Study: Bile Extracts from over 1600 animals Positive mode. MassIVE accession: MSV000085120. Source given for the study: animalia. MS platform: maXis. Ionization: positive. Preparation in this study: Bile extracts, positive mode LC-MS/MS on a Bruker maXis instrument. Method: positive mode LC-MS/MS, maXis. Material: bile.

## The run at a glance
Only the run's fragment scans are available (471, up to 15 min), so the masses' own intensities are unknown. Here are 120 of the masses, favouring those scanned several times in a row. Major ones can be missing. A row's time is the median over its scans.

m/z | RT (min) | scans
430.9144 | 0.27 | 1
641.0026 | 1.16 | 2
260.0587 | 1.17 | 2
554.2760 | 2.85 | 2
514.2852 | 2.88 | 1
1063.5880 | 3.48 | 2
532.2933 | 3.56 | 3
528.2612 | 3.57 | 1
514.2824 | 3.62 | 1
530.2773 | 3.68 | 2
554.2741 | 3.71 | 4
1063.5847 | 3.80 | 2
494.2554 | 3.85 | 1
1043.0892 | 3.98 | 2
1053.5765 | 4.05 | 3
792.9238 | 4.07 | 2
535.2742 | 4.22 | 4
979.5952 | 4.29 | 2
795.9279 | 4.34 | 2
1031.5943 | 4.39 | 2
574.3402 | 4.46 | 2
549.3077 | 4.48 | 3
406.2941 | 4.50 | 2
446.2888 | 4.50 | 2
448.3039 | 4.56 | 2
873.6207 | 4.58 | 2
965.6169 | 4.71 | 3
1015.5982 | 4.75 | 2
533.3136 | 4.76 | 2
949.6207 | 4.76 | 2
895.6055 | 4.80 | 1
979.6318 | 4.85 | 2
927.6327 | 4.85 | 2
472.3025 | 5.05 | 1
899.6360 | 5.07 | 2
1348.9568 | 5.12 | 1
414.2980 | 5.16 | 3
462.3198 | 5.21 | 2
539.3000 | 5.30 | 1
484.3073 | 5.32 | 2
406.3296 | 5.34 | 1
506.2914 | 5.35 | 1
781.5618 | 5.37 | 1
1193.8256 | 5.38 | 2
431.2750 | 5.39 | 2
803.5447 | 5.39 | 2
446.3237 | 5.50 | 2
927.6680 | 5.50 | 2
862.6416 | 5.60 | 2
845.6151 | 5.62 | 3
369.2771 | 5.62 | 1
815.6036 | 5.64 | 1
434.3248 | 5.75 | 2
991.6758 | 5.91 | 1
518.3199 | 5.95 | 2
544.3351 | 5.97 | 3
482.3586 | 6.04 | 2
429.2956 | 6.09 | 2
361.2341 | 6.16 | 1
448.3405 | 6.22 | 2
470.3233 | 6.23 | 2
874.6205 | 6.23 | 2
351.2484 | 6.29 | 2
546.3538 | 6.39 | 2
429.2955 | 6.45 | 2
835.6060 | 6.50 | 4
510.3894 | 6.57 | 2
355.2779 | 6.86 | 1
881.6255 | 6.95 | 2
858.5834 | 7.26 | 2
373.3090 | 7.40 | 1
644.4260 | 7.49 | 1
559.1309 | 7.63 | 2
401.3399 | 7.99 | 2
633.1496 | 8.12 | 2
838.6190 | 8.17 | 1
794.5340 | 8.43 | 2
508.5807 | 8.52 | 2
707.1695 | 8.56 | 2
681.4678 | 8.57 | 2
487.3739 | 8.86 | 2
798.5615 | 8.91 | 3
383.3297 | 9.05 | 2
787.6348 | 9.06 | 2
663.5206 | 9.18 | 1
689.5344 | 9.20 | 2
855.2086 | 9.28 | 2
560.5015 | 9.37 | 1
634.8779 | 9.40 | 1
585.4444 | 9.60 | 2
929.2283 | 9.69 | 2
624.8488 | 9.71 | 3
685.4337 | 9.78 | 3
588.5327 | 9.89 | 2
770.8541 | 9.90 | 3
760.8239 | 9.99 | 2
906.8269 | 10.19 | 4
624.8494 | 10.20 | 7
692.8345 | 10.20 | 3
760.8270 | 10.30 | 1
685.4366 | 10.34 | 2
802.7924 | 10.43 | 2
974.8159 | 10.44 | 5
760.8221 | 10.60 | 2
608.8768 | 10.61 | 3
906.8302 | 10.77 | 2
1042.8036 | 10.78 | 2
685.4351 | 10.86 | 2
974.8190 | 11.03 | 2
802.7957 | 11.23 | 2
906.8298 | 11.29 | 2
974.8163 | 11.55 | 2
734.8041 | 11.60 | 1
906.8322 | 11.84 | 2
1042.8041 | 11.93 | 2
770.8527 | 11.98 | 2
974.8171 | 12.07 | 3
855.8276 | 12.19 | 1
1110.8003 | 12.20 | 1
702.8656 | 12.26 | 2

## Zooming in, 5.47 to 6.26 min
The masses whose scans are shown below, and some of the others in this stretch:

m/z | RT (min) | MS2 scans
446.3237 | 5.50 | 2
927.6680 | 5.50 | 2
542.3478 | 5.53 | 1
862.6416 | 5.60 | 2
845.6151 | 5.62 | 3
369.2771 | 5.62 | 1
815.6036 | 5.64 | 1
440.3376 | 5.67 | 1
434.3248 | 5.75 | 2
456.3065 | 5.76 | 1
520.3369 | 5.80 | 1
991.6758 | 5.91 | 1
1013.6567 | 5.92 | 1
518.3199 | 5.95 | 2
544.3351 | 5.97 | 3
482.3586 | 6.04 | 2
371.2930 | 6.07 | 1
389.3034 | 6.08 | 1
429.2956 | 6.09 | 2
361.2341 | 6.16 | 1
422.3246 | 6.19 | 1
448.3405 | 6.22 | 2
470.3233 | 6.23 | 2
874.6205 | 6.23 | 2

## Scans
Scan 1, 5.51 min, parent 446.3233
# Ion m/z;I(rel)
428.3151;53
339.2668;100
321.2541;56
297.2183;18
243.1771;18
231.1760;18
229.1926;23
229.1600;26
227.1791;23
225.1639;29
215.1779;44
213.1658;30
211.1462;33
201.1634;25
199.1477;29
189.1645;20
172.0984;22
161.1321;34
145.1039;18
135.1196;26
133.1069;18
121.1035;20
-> Tentatively COC1CCC2(C)C(CCC3C2CC(O)C2(C)C(C(C)CCC(=O)NCC(=O)O)CCC32)C1 or a related isomer (C27H45NO5, [M+H-H2O]+). Estimated probability 0.51. Class: Steroids and steroid derivatives.
Possible structures for C27H45NO5 [M+H-H2O]+ (probability):
  COC1CCC2(C)C(CCC3C2CC(O)C2(C)C(C(C)CCC(=O)NCC(=O)O)CCC32)C1: 0.34
  COC(=O)CNC(=O)CCC(C)C1CCC2C3CCC4CC(O)CCC4(C)C3CC(O)C12C (in silico): 0.05
  COC1CC2CC(O)CCC2(C)C2CCC3(C)C(C(C)CCC(=O)NCC(=O)O)CCC3C12: 0.04
  something else: 0.57
Peak assignments:
  161.1321: C12H17+
  172.0984: C8H14NO3+
  189.1645: C14H21+
  199.1477: C15H19+
  201.1634: C15H21+
  213.1658: C16H21+
  225.1639: C17H21+
  227.1791: C17H23+
  229.1600: C16H21O+
  231.1760: C16H23O+
  243.1771: C17H23O+
  339.2668: C24H35O+ loss of C3H9NO3
  428.3151: C27H42NO3+ loss of H2O

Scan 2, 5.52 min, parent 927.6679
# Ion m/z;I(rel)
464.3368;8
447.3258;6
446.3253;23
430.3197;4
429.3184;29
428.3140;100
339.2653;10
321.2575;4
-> Comes out with scan 1, and the two masses fit one molecule, C27H45NO5, as [M+H-H2O]+ there and [2M+H]+ here. So this ion is probably C54H91N2O10+.
Possible structures for C27H45NO5 [2M+H]+ (probability):
  COC(=O)CNC(=O)CCC(C)C1CCC2C3C(O)CC4CC(O)CCC4(C)C3CCC12C: 0.13
  Sarcoursodeoxycholic acid, CC(CCC(=O)N(C)CC(=O)O)C1CCC2C3C(O)CC4CC(O)CCC4(C)C3CCC12C: 0.10
  Ala-HDCA, CC(NC(=O)CCC(C)C1CCC2C3CC(O)C4CC(O)CCC4(C)C3CCC12C)C(=O)O (in silico): 0.07
  Alanine conjugated chenodeoxycholic acid, CC(NC(=O)CCC(C)C1CCC2C3C(O)CC4CC(O)CCC4(C)C3CCC12C)C(=O)O: 0.05
  something else: 0.65
Peak assignments:
  339.2653: C19H35N2O3+

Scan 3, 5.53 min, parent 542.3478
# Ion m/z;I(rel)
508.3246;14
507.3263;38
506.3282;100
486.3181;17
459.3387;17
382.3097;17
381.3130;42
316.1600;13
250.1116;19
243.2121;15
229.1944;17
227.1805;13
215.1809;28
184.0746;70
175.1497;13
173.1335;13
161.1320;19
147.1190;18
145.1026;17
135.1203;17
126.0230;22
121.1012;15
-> Mass differences fit 2 H2O to 506.3282. Low-mass fragments fit 173.1335 C13H17+. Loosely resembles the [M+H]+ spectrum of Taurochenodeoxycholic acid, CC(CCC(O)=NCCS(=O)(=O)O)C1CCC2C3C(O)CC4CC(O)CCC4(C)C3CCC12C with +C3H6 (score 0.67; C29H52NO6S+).

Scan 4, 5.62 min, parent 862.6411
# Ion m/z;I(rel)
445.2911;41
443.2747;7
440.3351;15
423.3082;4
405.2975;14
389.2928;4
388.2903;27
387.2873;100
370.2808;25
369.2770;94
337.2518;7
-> Best ion formula, uncertain: C50H88NO10+. Another ion of the same compound would help confirm this. Estimated probability 0.84.
Peak assignments:
  337.2518: C24H33O+
  369.2770: C25H37O2+
  387.2873: C25H39O3+
  405.2975: C25H41O4+
  443.2747: C34H35+
  445.2911: C34H37+

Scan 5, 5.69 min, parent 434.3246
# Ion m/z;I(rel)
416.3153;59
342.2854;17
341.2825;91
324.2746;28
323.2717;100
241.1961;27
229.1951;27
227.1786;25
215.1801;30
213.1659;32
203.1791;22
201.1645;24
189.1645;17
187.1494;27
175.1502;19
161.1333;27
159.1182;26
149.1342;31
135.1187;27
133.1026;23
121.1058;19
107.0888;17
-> C26H43NO4, [M+H]+: Glycolithocholic acid or an isomer (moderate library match). CC(CCC(=O)NCC(=O)O)C1CCC2C3CCC4CC(O)CCC4(C)C3CCC12C. Class: Lipids and lipid-like molecules > Steroids and steroid derivatives.
Peak assignments:
  133.1026: C10H13+
  135.1187: C10H15+
  149.1342: C11H17+
  159.1182: C12H15+
  161.1333: C12H17+
  175.1502: C13H19+
  187.1494: C14H19+
  189.1645: C14H21+
  201.1645: C15H21+
  203.1791: C15H23+
  213.1659: C16H21+
  215.1801: C16H23+
  227.1786: C17H23+
  241.1961: C18H25+ loss of C8H19NO4
  323.2717: C24H35+
  341.2825: C24H37O+ loss of C2H7NO3
  416.3153: C26H42NO3+ loss of H2O

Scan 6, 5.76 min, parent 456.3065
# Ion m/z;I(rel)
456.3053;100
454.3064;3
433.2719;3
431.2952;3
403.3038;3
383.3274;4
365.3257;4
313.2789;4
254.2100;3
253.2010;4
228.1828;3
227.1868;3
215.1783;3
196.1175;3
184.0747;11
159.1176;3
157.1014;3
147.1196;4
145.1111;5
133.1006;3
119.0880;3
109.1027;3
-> Appears at about the same time as scan 5, and the two masses fit one molecule, C26H43NO4, as [M+H]+ there and [M+Na]+ here. From this scan alone: Low-mass fragments fit 159.1176 C12H15+, 109.1027 C8H13+.

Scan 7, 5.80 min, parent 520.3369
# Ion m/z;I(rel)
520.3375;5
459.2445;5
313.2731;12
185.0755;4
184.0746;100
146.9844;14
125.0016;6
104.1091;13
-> A weak lead: LPC 18:2, C26H50NO7P, [M+H]+. Estimated probability 0.54.
Peak assignments:
  125.0016: C2H6O4P+
  146.9844: C4H4O4P+
  313.2731: C19H37O3+
  520.3375: precursor

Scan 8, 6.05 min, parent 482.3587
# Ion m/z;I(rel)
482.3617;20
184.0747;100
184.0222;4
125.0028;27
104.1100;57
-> Composition C24H53NO6P+; not identified further. Estimated probability 0.96. Class: Glycerophospholipids. A better scan would help confirm this.

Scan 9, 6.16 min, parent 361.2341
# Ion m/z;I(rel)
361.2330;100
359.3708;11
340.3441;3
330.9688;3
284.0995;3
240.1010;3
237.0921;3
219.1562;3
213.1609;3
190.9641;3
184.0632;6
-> Composition C20H34NaO4+; not identified further. Another ion of the same compound would help confirm this.

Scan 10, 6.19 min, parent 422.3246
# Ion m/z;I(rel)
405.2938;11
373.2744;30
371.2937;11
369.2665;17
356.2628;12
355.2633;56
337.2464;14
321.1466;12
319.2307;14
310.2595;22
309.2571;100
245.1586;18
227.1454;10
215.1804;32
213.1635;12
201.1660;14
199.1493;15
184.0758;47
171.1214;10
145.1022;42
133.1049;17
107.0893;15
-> Ranked ion formulas (unconfirmed): C25H44NO4+ 0.75. Assuming C25H44NO4+: peaks explained: 373.2744 C24H37O3+, 356.2628 C23H34NO2+, 355.2633 C24H35O2+, 309.2571 C23H33+, 227.1454 C16H19O+, 215.1804 C16H23+, 213.1635 C16H21+, 201.1660 C15H21+, 199.1493 C15H19+, 184.0758 C12H10NO+, 145.1022 C11H13+.

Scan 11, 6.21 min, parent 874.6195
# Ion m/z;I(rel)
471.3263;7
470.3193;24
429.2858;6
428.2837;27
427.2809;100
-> Best ion formula, uncertain: C54H84NO8+. Another ion of the same compound would help confirm this.

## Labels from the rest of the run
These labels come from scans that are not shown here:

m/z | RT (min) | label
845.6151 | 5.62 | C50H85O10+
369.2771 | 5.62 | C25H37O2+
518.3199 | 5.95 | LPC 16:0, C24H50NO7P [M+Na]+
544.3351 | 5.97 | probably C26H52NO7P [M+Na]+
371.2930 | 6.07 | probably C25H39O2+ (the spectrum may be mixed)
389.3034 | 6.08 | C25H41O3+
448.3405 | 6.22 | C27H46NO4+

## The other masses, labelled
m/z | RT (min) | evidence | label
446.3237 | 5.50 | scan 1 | tentatively COC1CCC2(C)C(CCC3C2CC(O)C2(C)C(C(C)CCC(=O)NCC(=O)O)CCC32)C1 or an isomer, C27H45NO5 [M+H-H2O]+
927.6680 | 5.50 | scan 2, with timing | probably [2M+H]+ of the molecule that gives 446.3237 (C27H45NO5)
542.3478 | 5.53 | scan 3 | unknown
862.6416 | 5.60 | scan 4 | tentatively C50H88NO10+
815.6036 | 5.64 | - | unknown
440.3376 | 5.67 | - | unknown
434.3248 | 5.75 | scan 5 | tentatively Glycolithocholic acid or an isomer, C26H43NO4 [M+H]+
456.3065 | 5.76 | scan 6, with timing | probably [M+Na]+ of the molecule that gives 434.3248 (tentatively Glycolithocholic acid or an isomer)
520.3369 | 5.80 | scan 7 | tentatively LPC 18:2, C26H50NO7P [M+H]+
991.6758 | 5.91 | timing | probably [2M+H]+ of the molecule that gives 518.3199 (LPC 16:0)
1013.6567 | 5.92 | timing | probably [2M+Na]+ of the molecule that gives 518.3199 (LPC 16:0)
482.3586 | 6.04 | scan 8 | probably C24H53NO6P+
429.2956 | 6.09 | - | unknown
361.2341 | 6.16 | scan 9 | probably C20H34NaO4+
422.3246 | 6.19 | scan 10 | unknown
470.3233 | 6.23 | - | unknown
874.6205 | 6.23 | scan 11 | tentatively C54H84NO8+

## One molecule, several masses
- At 5.50 min, 2 masses probably come from one molecule, tentatively COC1CCC2(C)C(CCC3C2CC(O)C2(C)C(C(C)CCC(=O)NCC(=O)O)CCC32)C1 or an isomer (C27H45NO5): 446.3237 [M+H-H2O]+ and 927.6680 [2M+H]+.
- At 5.75 min, 2 masses probably come from one molecule, tentatively Glycolithocholic acid or an isomer (C26H43NO4): 434.3248 [M+H]+ and 456.3065 [M+Na]+.
- At 5.95 min, 3 masses probably come from one molecule, LPC 16:0 (C24H50NO7P): 518.3199 [M+Na]+, 991.6758 [2M+H]+ and 1013.6567 [2M+Na]+.